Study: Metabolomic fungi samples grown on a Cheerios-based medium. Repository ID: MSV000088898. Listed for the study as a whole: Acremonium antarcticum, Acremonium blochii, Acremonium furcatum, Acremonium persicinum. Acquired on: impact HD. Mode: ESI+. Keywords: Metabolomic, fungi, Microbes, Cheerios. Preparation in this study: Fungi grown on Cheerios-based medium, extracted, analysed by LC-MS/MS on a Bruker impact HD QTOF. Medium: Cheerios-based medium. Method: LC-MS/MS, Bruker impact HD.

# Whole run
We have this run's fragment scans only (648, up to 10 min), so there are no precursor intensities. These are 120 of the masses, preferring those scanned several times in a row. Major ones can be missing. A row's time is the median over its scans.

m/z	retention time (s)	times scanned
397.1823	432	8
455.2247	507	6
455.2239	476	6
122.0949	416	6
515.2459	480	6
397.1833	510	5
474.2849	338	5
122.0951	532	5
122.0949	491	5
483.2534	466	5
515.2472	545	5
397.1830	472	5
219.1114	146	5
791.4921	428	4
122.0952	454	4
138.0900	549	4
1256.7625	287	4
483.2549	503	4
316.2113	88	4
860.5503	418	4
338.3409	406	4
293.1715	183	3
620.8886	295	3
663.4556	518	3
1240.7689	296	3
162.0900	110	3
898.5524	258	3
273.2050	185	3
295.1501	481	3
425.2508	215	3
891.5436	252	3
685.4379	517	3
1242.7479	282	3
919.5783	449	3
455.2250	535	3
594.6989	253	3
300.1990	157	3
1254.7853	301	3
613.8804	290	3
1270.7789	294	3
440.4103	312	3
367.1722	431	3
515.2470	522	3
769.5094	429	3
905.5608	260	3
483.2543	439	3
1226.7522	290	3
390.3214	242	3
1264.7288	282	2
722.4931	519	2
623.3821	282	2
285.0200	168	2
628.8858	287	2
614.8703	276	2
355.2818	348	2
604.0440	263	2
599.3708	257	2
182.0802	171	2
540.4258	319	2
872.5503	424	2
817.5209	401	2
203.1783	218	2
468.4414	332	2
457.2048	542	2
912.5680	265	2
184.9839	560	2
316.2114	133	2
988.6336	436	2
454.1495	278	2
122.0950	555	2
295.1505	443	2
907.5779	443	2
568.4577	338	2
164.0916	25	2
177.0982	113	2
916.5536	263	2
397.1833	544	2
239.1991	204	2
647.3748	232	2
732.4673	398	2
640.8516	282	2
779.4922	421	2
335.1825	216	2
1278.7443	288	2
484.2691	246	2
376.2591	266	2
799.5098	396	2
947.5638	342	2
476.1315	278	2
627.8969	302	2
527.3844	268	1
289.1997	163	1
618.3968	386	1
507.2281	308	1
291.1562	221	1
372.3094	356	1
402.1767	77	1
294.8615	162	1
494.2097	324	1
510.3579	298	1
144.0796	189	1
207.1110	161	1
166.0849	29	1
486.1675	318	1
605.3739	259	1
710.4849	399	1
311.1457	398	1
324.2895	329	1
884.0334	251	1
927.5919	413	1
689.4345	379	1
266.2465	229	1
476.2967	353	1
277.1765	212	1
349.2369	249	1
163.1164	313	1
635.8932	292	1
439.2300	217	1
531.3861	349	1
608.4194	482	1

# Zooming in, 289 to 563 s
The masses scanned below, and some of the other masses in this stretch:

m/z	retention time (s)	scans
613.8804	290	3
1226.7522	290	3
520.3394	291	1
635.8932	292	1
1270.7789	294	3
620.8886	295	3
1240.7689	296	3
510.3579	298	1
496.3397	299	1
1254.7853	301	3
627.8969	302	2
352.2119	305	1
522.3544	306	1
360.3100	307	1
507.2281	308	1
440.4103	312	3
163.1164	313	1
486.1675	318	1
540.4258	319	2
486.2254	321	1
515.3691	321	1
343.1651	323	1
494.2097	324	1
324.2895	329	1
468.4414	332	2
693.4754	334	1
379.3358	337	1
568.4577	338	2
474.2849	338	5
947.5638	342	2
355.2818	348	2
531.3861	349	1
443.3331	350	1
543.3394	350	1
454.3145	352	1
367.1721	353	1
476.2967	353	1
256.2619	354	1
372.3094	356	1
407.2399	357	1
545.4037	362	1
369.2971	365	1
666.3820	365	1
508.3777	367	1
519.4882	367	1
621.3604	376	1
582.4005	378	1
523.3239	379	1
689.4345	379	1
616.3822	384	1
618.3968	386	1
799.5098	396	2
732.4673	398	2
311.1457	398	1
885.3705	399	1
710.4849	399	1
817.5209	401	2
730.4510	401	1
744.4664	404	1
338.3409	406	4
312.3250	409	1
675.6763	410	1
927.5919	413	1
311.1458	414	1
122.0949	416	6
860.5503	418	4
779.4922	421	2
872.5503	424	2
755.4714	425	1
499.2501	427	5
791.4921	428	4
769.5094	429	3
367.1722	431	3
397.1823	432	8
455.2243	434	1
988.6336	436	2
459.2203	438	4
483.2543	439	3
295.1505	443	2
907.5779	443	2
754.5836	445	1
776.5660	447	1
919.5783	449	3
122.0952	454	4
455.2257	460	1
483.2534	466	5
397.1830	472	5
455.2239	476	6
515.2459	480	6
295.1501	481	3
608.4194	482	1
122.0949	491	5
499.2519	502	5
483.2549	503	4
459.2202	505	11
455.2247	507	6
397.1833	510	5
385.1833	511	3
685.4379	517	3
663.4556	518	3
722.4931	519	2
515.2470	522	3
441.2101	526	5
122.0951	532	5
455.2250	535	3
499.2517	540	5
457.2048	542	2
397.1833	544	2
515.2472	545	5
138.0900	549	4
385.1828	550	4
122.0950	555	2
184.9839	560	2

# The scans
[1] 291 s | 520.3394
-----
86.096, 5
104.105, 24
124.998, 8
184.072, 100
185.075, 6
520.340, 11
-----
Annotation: Lipid: LPC 18:2 (C26H50NO7P, [M+H]+). The chain is known only by its carbons and double bonds.
Assigned peaks:
m/z 520.340 C26H51NO7P+ (precursor)
m/z 124.998 C2H6O4P+
m/z 104.105 C5H14NO+
m/z 86.096 C5H12N+

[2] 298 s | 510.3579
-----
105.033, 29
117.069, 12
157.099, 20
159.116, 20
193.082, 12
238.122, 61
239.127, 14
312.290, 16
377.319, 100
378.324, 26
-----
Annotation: Fragments with one fitting formula: 159.116 C12H15+, 117.069 C9H9+.

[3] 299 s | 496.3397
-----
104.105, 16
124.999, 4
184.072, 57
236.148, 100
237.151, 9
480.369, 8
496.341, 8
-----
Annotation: [M+H]+ of LPC 16:0, C24H50NO7P (rule-based lipid annotation). Branching and the place of the chain on the backbone are not determined.
Assigned peaks:
m/z 124.999 C2H6O4P+
m/z 104.105 C5H14NO+

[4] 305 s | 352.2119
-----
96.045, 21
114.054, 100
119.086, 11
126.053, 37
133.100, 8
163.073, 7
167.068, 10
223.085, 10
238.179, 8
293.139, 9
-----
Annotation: Formula candidates: C16H34NO5S+, score 0.11.

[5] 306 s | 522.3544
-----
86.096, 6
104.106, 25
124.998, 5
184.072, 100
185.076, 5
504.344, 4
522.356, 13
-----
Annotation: LPC 18:1, C26H52NO7P, [M+H]+; lysophosphatidylcholine by its class-specific fragments.
Assigned peaks:
m/z 522.356 C26H53NO7P+ (precursor)
m/z 504.344 C26H51NO6P+ (loss of H2O)
m/z 184.072 C5H15NO4P+
m/z 124.998 C2H6O4P+
m/z 104.106 C5H14NO+
m/z 86.096 C5H12N+

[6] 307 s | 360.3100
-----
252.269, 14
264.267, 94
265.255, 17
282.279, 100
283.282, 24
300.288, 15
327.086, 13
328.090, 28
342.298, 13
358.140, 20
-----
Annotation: A weak lead: Cer 20:0;O3, C20H41NO4, [M+H]+.
Assigned peaks:
m/z 342.298 C20H40NO3+ (loss of H2O)
m/z 300.288 C18H38NO2+ (loss of C2H4O2)
m/z 282.279 C18H36NO+ (loss of C2H6O3)
m/z 264.267 C18H34N+
m/z 252.269 C17H34N+ (loss of C3H8O4)

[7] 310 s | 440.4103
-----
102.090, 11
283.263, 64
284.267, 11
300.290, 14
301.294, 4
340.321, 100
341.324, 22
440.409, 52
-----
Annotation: Likely formula C27H53NO3 ([M+H]+, ion C27H54NO3+).
Assigned peaks:
m/z 440.409 C27H54NO3+ (precursor)
m/z 340.321 C21H42NO2+ (loss of C6H12O)
m/z 300.290 C18H38NO2+ (loss of C9H16O)
m/z 283.263 C18H35O2+ (loss of C9H19NO)
m/z 102.090 C5H12NO+
Candidates for C27H53NO3 [M+H]+, with the chance of each:
CCCCCCCCCCCCCCCC(=O)OCCN1C(C)(C)CC(O)CC1(C)C (in silico), p=0.20
none of these, p=0.80

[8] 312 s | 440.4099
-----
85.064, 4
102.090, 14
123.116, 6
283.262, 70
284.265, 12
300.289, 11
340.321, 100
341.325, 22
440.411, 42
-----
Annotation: Likely formula C27H53NO3 ([M+H]+, ion C27H54NO3+).
Assigned peaks:
m/z 440.411 C27H54NO3+ (precursor)
m/z 340.321 C21H42NO2+ (loss of C6H12O)
m/z 300.289 C18H38NO2+ (loss of C9H16O)
m/z 283.262 C18H35O2+ (loss of C9H19NO)
m/z 123.116 C9H15+
m/z 102.090 C5H12NO+
m/z 85.064 C5H9O+
Candidates for C27H53NO3 [M+H]+, with the chance of each:
CCCCCCCCCCCCCCCC(=O)OCCN1C(C)(C)CC(O)CC1(C)C (in silico), p=0.20
none of these, p=0.80

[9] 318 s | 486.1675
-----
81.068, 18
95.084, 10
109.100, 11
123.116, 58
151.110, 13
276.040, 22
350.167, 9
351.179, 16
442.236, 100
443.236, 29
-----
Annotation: Fragments with one fitting formula: 123.116 C9H15+, 109.100 C8H13+.

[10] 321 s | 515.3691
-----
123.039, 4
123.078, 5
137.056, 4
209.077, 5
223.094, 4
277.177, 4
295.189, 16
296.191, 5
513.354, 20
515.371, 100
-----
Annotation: No confident match or formula.

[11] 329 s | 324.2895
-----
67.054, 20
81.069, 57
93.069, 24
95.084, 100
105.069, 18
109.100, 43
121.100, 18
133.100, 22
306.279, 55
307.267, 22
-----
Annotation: Ion formula probably C20H38NO2+.
Assigned peaks:
m/z 306.279 C20H36NO+ (loss of H2O)
m/z 133.100 C10H13+
m/z 121.100 C9H13+
m/z 109.100 C8H13+
m/z 105.069 C8H9+
m/z 95.084 C7H11+
m/z 93.069 C7H9+
m/z 81.069 C6H9+
m/z 67.054 C5H7+

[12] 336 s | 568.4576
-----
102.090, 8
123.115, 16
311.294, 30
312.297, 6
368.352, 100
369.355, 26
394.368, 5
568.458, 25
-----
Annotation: Likely formula C33H61NO6 ([M+H]+, ion C33H62NO6+).
Assigned peaks:
m/z 568.458 C33H62NO6+ (precursor)
m/z 394.368 C25H48NO2+ (loss of C8H14O4)
m/z 368.352 C23H46NO2+
m/z 311.294 C20H39O2+
m/z 123.115 C9H15+
m/z 102.090 C5H12NO+
Candidates for C33H61NO6 [M+H]+, with the chance of each:
CCCCCCCCCCCCCCCCCC(=O)OCCN1C(C)(C)CC(OC(=O)CCC(=O)O)CC1(C)C (in silico), p=0.22
none of these, p=0.78

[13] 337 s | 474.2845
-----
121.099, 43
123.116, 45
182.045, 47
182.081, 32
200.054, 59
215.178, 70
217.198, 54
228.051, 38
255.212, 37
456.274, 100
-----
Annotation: Likely formula C27H39NO6 ([M+H]+, ion C27H40NO6+).
Assigned peaks:
m/z 456.274 C27H38NO5+ (loss of H2O)
m/z 215.178 C16H23+
m/z 200.054 C8H10NO5+
m/z 182.081 C9H12NO3+
m/z 182.045 C8H8NO4+
m/z 123.116 C9H15+
m/z 121.099 C9H13+

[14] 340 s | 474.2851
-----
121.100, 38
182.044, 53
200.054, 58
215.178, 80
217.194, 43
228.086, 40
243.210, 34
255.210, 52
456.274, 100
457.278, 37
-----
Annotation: The ion is C27H40NO6+.
Assigned peaks:
m/z 456.274 C27H38NO5+ (loss of H2O)
m/z 255.210 C19H27+
m/z 243.210 C18H27+
m/z 228.086 C10H14NO5+
m/z 217.194 C16H25+
m/z 215.178 C16H23+
m/z 200.054 C8H10NO5+
m/z 182.044 C8H8NO4+
m/z 121.100 C9H13+

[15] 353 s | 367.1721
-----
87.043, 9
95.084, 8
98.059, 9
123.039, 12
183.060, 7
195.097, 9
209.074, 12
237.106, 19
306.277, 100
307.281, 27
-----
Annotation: Ion formula probably C17H28NaO7+. This spectrum alone may not be enough to confirm it. Much of the strong signal is not assigned to this ion.

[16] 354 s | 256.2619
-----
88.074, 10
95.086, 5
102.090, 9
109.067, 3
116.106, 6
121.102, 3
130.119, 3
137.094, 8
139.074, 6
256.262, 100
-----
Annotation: Likely formula C16H33NO ([M+H]+, ion C16H34NO+).
Assigned peaks:
m/z 256.262 C16H34NO+ (precursor)
m/z 116.106 C6H14NO+ (loss of C10H20)
m/z 102.090 C5H12NO+ (loss of C11H22)
m/z 88.074 C4H10NO+ (loss of C12H24)
Candidates for C16H33NO [M+H]+, with the chance of each:
Palmitamide, CCCCCCCCCCCCCCCC(N)=O, p=0.35
none of these, p=0.65

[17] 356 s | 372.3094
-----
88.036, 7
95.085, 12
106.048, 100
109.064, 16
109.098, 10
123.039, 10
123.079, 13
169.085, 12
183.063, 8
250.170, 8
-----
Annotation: The ion is C21H42NO4+.
Assigned peaks:
m/z 169.085 C9H13O3+
m/z 123.079 C8H11O+
m/z 109.064 C7H9O+
m/z 106.048 C3H8NO3+
m/z 95.085 C7H11+

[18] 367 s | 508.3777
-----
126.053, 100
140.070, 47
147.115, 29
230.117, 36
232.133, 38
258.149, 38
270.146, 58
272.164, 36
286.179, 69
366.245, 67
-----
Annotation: Formula candidates: C30H54NO3S+, score 0.17.

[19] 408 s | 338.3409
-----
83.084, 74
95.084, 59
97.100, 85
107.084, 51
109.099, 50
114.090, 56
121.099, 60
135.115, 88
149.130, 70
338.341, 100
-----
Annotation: C22H43NO, seen as [M+H]+: FA 22:1 amide. Double-bond position and branching are not determined.
Assigned peaks:
m/z 338.341 C22H44NO+ (precursor)
m/z 149.130 C11H17+
m/z 135.115 C10H15+
m/z 121.099 C9H13+
m/z 114.090 C6H12NO+
m/z 109.099 C8H13+
m/z 107.084 C8H11+
m/z 97.100 C7H13+
m/z 95.084 C7H11+
m/z 83.084 C6H11+

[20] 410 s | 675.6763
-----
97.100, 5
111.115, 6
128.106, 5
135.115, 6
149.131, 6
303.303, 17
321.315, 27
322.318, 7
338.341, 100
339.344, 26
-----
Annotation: Comes out with scan 19, and the two masses fit one molecule, C22H43NO, as [M+H]+ there and [2M+H]+ here. So this ion is probably C44H87N2O2+.
Assigned peaks:
m/z 338.341 C22H44NO+
m/z 321.315 C22H41O+
m/z 303.303 C22H39+
m/z 149.131 C11H17+
m/z 135.115 C10H15+
m/z 128.106 C7H14NO+
m/z 111.115 C8H15+
m/z 97.100 C7H13+

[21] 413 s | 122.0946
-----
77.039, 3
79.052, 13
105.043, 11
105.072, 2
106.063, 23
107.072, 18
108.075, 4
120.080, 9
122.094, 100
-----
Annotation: Likely formula C8H11N ([M+H]+, ion C8H12N+).
Assigned peaks:
m/z 122.094 C8H12N+ (precursor)
m/z 106.063 C7H8N+ (loss of CH4)
m/z 79.052 C6H7+ (loss of C2H5N)
m/z 77.039 C6H5+ (loss of C2H7N)
Candidates for C8H11N [M+H]+, with the chance of each:
2,4,6-Trimethylpyridine, Cc1cc(C)nc(C)c1, p=0.21
3,5-Xylidine, Cc1cc(C)cc(N)c1, p=0.04
2,3-Xylidine, Cc1cccc(N)c1C, p=0.03
2,4-Dimethylaniline, Cc1ccc(N)c(C)c1, p=0.03
none of these, p=0.69

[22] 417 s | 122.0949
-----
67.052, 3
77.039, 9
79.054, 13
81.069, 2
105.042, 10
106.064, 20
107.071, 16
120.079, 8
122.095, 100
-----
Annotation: Likely formula C8H11N ([M+H]+, ion C8H12N+).
Assigned peaks:
m/z 122.095 C8H12N+ (precursor)
m/z 106.064 C7H8N+ (loss of CH4)
m/z 81.069 C6H9+ (loss of C2H3N)
m/z 79.054 C6H7+ (loss of C2H5N)
m/z 77.039 C6H5+ (loss of C2H7N)
m/z 67.052 C5H7+ (loss of C3H5N)
Candidates for C8H11N [M+H]+, with the chance of each:
2,4,6-Trimethylpyridine, Cc1cc(C)nc(C)c1, p=0.21
3,5-Xylidine, Cc1cc(C)cc(N)c1, p=0.04
2,3-Xylidine, Cc1cccc(N)c1C, p=0.03
2,4-Dimethylaniline, Cc1ccc(N)c(C)c1, p=0.03
none of these, p=0.69

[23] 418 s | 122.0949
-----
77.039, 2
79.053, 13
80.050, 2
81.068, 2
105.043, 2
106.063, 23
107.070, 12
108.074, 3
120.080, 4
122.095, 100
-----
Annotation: Likely formula C8H11N ([M+H]+, ion C8H12N+).
Assigned peaks:
m/z 122.095 C8H12N+ (precursor)
m/z 106.063 C7H8N+ (loss of CH4)
m/z 81.068 C6H9+ (loss of C2H3N)
m/z 80.050 C5H6N+ (loss of C3H6)
m/z 79.053 C6H7+ (loss of C2H5N)
m/z 77.039 C6H5+ (loss of C2H7N)
Candidates for C8H11N [M+H]+, with the chance of each:
2,4,6-Trimethylpyridine, Cc1cc(C)nc(C)c1, p=0.21
3,5-Xylidine, Cc1cc(C)cc(N)c1, p=0.04
2,3-Xylidine, Cc1cccc(N)c1C, p=0.03
2,4-Dimethylaniline, Cc1ccc(N)c(C)c1, p=0.03
none of these, p=0.69

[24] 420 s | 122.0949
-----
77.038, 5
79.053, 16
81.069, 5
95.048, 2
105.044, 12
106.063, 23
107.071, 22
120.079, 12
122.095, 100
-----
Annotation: Likely formula C8H11N ([M+H]+, ion C8H12N+).
Assigned peaks:
m/z 122.095 C8H12N+ (precursor)
m/z 106.063 C7H8N+ (loss of CH4)
m/z 81.069 C6H9+ (loss of C2H3N)
m/z 79.053 C6H7+ (loss of C2H5N)
m/z 77.038 C6H5+ (loss of C2H7N)
Candidates for C8H11N [M+H]+, with the chance of each:
2,4,6-Trimethylpyridine, Cc1cc(C)nc(C)c1, p=0.21
3,5-Xylidine, Cc1cc(C)cc(N)c1, p=0.04
2,3-Xylidine, Cc1cccc(N)c1C, p=0.03
2,4-Dimethylaniline, Cc1ccc(N)c(C)c1, p=0.03
none of these, p=0.69

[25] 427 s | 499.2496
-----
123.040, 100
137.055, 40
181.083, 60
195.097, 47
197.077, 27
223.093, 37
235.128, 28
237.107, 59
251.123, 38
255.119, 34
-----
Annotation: Formula candidates: C23H40NaO10+, score 0.10.

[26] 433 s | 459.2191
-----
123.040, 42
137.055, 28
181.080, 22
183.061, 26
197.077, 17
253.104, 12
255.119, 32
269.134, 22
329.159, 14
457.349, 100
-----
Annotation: Likely magnesium adduct ion: MgC16H38N3O8Cl+.

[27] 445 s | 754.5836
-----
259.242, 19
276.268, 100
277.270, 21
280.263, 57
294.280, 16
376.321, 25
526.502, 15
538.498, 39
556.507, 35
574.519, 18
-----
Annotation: Likely formula C43H79NO9 ([M+H]+, ion C43H80NO9+).
Assigned peaks:
m/z 574.519 C37H68NO3+ (loss of C6H12O6)
m/z 556.507 C37H66NO2+ (loss of C6H14O7)
m/z 376.321 C24H42NO2+
m/z 280.263 C18H34NO+
m/z 276.268 C19H34N+
m/z 259.242 C19H31+

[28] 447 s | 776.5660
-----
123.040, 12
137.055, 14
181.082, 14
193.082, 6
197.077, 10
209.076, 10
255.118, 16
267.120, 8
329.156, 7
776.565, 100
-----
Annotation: Appears at about the same time as scan 27, and together they fit one molecule, C43H79NO9, as [M+H]+ there and [M+Na]+ here. Probably HexCer 37:3;O3, C43H79NO9, as [M+Na]+. This ion alone may not settle the call.
Assigned peaks:
m/z 776.565 C43H79NNaO9+ (precursor)
m/z 209.076 C9H14NaO4+
m/z 181.082 C8H14NaO3+
m/z 137.055 C6H10NaO2+

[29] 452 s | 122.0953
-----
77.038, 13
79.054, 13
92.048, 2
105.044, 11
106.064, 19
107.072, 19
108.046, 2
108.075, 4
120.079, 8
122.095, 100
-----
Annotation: The ion is C8H12N+.
Assigned peaks:
m/z 122.095 C8H12N+ (precursor)
m/z 106.064 C7H8N+ (loss of CH4)
m/z 92.048 C6H6N+ (loss of C2H6)
m/z 79.054 C6H7+ (loss of C2H5N)
m/z 77.038 C6H5+ (loss of C2H7N)

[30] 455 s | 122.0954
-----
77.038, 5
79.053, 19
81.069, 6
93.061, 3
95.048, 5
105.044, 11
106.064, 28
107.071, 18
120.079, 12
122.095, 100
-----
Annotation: The ion is C8H12N+.
Assigned peaks:
m/z 122.095 C8H12N+ (precursor)
m/z 106.064 C7H8N+ (loss of CH4)
m/z 81.069 C6H9+ (loss of C2H3N)
m/z 79.053 C6H7+ (loss of C2H5N)
m/z 77.038 C6H5+ (loss of C2H7N)

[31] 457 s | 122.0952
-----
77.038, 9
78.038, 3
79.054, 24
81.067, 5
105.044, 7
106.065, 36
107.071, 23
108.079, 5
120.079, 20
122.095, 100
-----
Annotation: The ion is C8H12N+.
Assigned peaks:
m/z 122.095 C8H12N+ (precursor)
m/z 108.079 C7H10N+ (loss of CH2)
m/z 106.065 C7H8N+ (loss of CH4)
m/z 79.054 C6H7+ (loss of C2H5N)
m/z 77.038 C6H5+ (loss of C2H7N)

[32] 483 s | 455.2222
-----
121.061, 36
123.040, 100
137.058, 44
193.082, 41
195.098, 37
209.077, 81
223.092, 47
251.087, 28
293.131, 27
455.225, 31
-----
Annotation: Likely formula C21H36O9 ([M+Na]+, ion C21H36NaO9+). This scan alone may not settle the call.
Assigned peaks:
m/z 455.225 C21H36NaO9+ (precursor)
m/z 293.131 C14H22NaO5+ (loss of C7H14O4)
m/z 251.087 C11H16NaO5+
m/z 121.061 C6H10NaO+

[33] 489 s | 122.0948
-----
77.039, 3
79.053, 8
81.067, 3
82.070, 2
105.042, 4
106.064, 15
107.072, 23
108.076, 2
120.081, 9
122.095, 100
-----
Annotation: Likely formula C8H11N ([M+H]+, ion C8H12N+).
Assigned peaks:
m/z 122.095 C8H12N+ (precursor)
m/z 106.064 C7H8N+ (loss of CH4)
m/z 79.053 C6H7+ (loss of C2H5N)
m/z 77.039 C6H5+ (loss of C2H7N)
Candidates for C8H11N [M+H]+, with the chance of each:
2,4,6-Trimethylpyridine, Cc1cc(C)nc(C)c1, p=0.21
3,5-Xylidine, Cc1cc(C)cc(N)c1, p=0.04
2,3-Xylidine, Cc1cccc(N)c1C, p=0.03
2,4-Dimethylaniline, Cc1ccc(N)c(C)c1, p=0.03
none of these, p=0.69

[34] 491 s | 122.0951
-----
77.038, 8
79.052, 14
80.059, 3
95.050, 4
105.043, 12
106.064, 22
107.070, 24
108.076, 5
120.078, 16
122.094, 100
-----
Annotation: Likely formula C8H11N ([M+H]+, ion C8H12N+). Class: Pyridines and derivatives.
Assigned peaks:
m/z 122.094 C8H12N+ (precursor)
m/z 106.064 C7H8N+ (loss of CH4)
m/z 79.052 C6H7+ (loss of C2H5N)
m/z 77.038 C6H5+ (loss of C2H7N)
Candidates for C8H11N [M+H]+, with the chance of each:
2,4,6-Trimethylpyridine, Cc1cc(C)nc(C)c1, p=0.38
2,3,6-trimethylpyridine, Cc1ccc(C)c(C)n1, p=0.04
none of these, p=0.58

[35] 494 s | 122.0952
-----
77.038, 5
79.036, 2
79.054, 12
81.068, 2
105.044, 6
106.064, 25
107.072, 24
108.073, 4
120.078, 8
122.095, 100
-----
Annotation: Likely formula C8H11N ([M+H]+, ion C8H12N+).
Assigned peaks:
m/z 122.095 C8H12N+ (precursor)
m/z 106.064 C7H8N+ (loss of CH4)
m/z 81.068 C6H9+ (loss of C2H3N)
m/z 79.054 C6H7+ (loss of C2H5N)
m/z 77.038 C6H5+ (loss of C2H7N)
Candidates for C8H11N [M+H]+, with the chance of each:
2,4,6-Trimethylpyridine, Cc1cc(C)nc(C)c1, p=0.21
3,5-Xylidine, Cc1cc(C)cc(N)c1, p=0.04
2,3-Xylidine, Cc1cccc(N)c1C, p=0.03
2,4-Dimethylaniline, Cc1ccc(N)c(C)c1, p=0.03
none of these, p=0.69

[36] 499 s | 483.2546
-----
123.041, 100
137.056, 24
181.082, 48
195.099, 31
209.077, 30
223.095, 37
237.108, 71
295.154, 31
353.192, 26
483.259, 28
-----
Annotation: Ion formula probably C23H40NaO9+. This scan alone may not settle the call.
Assigned peaks:
m/z 295.154 C16H23O5+
m/z 223.095 C12H15O4+
m/z 181.082 C8H14NaO3+
m/z 137.056 C6H10NaO2+

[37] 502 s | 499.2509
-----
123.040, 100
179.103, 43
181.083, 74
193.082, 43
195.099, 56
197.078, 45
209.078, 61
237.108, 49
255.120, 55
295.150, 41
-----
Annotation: Formula candidates: C23H40NaO10+, score 0.09.

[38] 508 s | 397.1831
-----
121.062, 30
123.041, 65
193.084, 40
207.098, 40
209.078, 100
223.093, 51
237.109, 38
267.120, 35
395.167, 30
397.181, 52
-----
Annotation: Ion formula probably C18H30NaO8+. This scan alone may not settle the call.
Assigned peaks:
m/z 397.181 C18H30NaO8+ (precursor)
m/z 193.084 C11H13O3+
m/z 121.062 C6H10NaO+

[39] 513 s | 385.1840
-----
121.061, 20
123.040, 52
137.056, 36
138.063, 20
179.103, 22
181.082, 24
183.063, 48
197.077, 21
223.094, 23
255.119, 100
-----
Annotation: Ion formula probably C17H30NaO8+.
Assigned peaks:
m/z 223.094 C10H16NaO4+ (loss of C7H14O4)
m/z 181.082 C8H14NaO3+
m/z 137.056 C6H10NaO2+
m/z 121.061 C6H10NaO+

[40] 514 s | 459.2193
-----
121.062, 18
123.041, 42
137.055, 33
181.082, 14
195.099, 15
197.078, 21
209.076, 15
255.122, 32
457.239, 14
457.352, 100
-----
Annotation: Likely magnesium adduct ion: MgC16H38N3O8Cl+.

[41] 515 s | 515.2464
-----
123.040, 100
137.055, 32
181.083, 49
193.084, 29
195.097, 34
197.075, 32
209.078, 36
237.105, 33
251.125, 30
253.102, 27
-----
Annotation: Ion formula probably C23H40NaO11+. This scan alone may not settle the call.
Assigned peaks:
m/z 237.105 C11H18NaO4+
m/z 197.075 C8H14NaO4+
m/z 195.097 C9H16NaO3+
m/z 137.055 C6H10NaO2+

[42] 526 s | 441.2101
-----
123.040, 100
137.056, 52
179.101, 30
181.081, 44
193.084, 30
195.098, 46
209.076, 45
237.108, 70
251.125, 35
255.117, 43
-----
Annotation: Likely formula C20H34O9 ([M+Na]+, ion C20H34NaO9+).
Assigned peaks:
m/z 255.117 C11H20NaO5+ (loss of C9H14O4)
m/z 193.084 C11H13O3+
m/z 181.081 C8H14NaO3+
m/z 179.101 C9H16NaO2+
m/z 137.056 C6H10NaO2+

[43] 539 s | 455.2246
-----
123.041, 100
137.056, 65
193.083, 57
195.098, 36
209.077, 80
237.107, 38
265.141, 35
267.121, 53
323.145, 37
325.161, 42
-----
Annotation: Likely formula C21H36O9 ([M+Na]+, ion C21H36NaO9+). This scan alone may not settle the call.
Assigned peaks:
m/z 323.145 C15H24NaO6+ (loss of C6H12O3)
m/z 267.121 C14H19O5+
m/z 237.107 C11H18NaO4+
m/z 137.056 C6H10NaO2+

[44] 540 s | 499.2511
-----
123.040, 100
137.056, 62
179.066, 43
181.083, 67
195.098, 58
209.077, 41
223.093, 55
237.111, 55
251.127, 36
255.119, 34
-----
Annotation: Ion formula probably C23H40NaO10+. This scan alone may not settle the call.
Assigned peaks:
m/z 251.127 C14H19O4+
m/z 237.111 C13H17O4+
m/z 179.066 C8H12NaO3+
m/z 137.056 C6H10NaO2+

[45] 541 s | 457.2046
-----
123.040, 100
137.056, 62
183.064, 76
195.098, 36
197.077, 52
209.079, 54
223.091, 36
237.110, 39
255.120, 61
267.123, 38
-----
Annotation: Likely formula C20H34O10 ([M+Na]+, ion C20H34NaO10+). This scan alone may not settle the call.
Assigned peaks:
m/z 267.123 C14H19O5+
m/z 237.110 C13H17O4+
m/z 223.091 C10H16NaO4+
m/z 183.064 C9H11O4+
m/z 137.056 C6H10NaO2+

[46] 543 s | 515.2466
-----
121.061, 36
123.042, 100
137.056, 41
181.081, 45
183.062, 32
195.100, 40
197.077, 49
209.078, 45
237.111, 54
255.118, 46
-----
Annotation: Unassigned.

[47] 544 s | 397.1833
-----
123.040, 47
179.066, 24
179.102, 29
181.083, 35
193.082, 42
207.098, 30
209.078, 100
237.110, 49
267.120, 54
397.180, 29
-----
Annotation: Ion formula probably C20H29O8+. This scan alone may not settle the call.
Assigned peaks:
m/z 267.120 C14H19O5+ (loss of C6H10O3)
m/z 237.110 C13H17O4+ (loss of C7H12O4)
m/z 209.078 C11H13O4+ (loss of C9H16O4)
m/z 207.098 C12H15O3+ (loss of C8H14O5)
m/z 193.082 C11H13O3+
m/z 181.083 C10H13O3+

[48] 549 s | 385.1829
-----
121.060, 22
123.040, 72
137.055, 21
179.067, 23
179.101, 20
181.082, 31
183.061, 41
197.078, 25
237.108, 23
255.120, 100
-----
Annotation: Ion formula probably C17H30NaO8+.
Assigned peaks:
m/z 237.108 C11H18NaO4+ (loss of C6H12O4)
m/z 183.061 C7H12NaO4+
m/z 181.082 C8H14NaO3+
m/z 179.101 C9H16NaO2+
m/z 137.055 C6H10NaO2+
m/z 121.060 C6H10NaO+

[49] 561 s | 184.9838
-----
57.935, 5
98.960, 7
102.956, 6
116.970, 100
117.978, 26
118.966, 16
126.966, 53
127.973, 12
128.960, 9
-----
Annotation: Likely inorganic or metal-containing ion.

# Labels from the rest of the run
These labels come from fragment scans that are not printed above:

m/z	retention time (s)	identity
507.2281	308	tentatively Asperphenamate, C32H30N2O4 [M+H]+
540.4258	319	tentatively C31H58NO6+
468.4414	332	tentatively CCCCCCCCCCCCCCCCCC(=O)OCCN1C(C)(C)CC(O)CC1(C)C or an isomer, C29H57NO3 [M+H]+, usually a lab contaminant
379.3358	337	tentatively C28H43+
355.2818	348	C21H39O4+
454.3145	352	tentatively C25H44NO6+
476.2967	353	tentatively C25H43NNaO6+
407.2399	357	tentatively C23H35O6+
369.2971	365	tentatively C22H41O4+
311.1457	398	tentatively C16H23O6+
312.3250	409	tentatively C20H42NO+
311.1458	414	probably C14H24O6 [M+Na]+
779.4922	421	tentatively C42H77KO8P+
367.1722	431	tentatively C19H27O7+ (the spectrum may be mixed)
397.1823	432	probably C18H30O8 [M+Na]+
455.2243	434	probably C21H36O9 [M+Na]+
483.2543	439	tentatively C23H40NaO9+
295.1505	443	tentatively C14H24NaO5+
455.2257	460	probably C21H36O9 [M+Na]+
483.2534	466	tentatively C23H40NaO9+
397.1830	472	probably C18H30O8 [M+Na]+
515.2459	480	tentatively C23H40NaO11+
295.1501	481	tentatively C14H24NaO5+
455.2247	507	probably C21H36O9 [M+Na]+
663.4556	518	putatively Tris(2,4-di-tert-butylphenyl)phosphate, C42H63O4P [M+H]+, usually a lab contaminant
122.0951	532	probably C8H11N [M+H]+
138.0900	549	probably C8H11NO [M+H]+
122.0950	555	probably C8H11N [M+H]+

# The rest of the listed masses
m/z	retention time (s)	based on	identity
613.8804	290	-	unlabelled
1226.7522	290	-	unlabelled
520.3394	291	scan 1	LPC 18:2, C26H50NO7P [M+H]+
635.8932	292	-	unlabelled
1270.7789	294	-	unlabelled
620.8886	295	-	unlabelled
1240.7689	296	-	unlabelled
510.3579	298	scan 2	unlabelled
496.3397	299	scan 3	LPC 16:0, C24H50NO7P [M+H]+
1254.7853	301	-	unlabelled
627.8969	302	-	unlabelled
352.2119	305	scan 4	unlabelled
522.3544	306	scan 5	LPC 18:1, C26H52NO7P [M+H]+
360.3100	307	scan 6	tentatively Cer 20:0;O3, C20H41NO4 [M+H]+
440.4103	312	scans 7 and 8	probably C27H53NO3 [M+H]+
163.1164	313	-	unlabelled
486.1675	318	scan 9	unlabelled
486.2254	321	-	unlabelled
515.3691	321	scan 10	unlabelled
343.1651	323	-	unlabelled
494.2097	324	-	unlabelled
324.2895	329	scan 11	tentatively C20H38NO2+
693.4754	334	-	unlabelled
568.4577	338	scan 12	probably C33H61NO6 [M+H]+
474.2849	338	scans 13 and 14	probably C27H39NO6 [M+H]+
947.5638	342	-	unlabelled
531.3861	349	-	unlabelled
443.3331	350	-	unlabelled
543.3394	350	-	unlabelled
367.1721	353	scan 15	tentatively C17H28NaO7+ (the spectrum may be mixed)
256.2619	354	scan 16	probably C16H33NO [M+H]+
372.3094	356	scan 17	C21H42NO4+
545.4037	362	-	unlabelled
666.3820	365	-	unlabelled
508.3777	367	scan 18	unlabelled
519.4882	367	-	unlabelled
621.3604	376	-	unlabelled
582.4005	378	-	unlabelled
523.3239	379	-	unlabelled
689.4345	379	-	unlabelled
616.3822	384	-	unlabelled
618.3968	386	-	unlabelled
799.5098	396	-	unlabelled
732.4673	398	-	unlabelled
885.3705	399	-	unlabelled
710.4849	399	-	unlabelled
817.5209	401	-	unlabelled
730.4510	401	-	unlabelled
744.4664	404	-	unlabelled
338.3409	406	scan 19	putatively FA 22:1 amide, C22H43NO [M+H]+, usually a lab contaminant
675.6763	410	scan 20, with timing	probably [2M+H]+ of the molecule that gives 338.3409 (putatively FA 22:1 amide), usually a lab contaminant
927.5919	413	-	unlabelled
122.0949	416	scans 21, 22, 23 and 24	probably C8H11N [M+H]+
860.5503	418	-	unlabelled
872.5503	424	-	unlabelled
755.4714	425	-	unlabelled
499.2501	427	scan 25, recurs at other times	unlabelled (perhaps background, or a peak's tail)
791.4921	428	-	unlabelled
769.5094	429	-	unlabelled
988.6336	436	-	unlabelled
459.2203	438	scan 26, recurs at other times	probably a magnesium adduct ion (perhaps background, or a peak's tail)
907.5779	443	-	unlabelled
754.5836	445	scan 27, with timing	probably [M+H]+ of the molecule that gives 776.5660 (likely HexCer 37:3;O3)
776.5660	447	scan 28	likely HexCer 37:3;O3, C43H79NO9 [M+Na]+
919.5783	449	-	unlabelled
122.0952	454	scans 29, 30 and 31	C8H12N+
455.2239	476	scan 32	probably C21H36O9 [M+Na]+
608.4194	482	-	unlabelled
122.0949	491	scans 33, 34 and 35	probably C8H11N [M+H]+
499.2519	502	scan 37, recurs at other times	unlabelled (perhaps background, or a peak's tail)
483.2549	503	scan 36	tentatively C23H40NaO9+
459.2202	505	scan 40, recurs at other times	probably a magnesium adduct ion (perhaps background, or a peak's tail)
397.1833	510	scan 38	tentatively C18H30NaO8+
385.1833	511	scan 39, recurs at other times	tentatively C17H30NaO8+ (perhaps background, or a peak's tail)
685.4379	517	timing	probably [M+Na]+ of the molecule that gives 663.4556 (putatively Tris(2,4-di-tert-butylphenyl)phosphate), usually a lab contaminant
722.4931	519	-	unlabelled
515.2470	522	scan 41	tentatively C23H40NaO11+
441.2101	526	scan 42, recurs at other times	probably C20H34O9 [M+Na]+ (perhaps background, or a peak's tail)
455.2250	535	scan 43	probably C21H36O9 [M+Na]+
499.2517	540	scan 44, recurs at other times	tentatively C23H40NaO10+ (perhaps background, or a peak's tail)
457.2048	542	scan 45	probably C20H34O10 [M+Na]+
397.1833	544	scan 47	tentatively C20H29O8+
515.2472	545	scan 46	unlabelled
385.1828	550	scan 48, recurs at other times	tentatively C17H30NaO8+ (perhaps background, or a peak's tail)
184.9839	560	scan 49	probably an inorganic or metal-containing ion

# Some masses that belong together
- At 406 s, 2 masses probably come from one molecule, putatively FA 22:1 amide (C22H43NO), usually a lab contaminant: 338.3409 [M+H]+ and 675.6763 [2M+H]+.
- At 447 s, 2 masses probably come from one molecule, likely HexCer 37:3;O3 (C43H79NO9): 776.5660 [M+Na]+ and 754.5836 [M+H]+.
- At 518 s, 2 masses probably come from one molecule, putatively Tris(2,4-di-tert-butylphenyl)phosphate (C42H63O4P), usually a lab contaminant: 663.4556 [M+H]+ and 685.4379 [M+Na]+.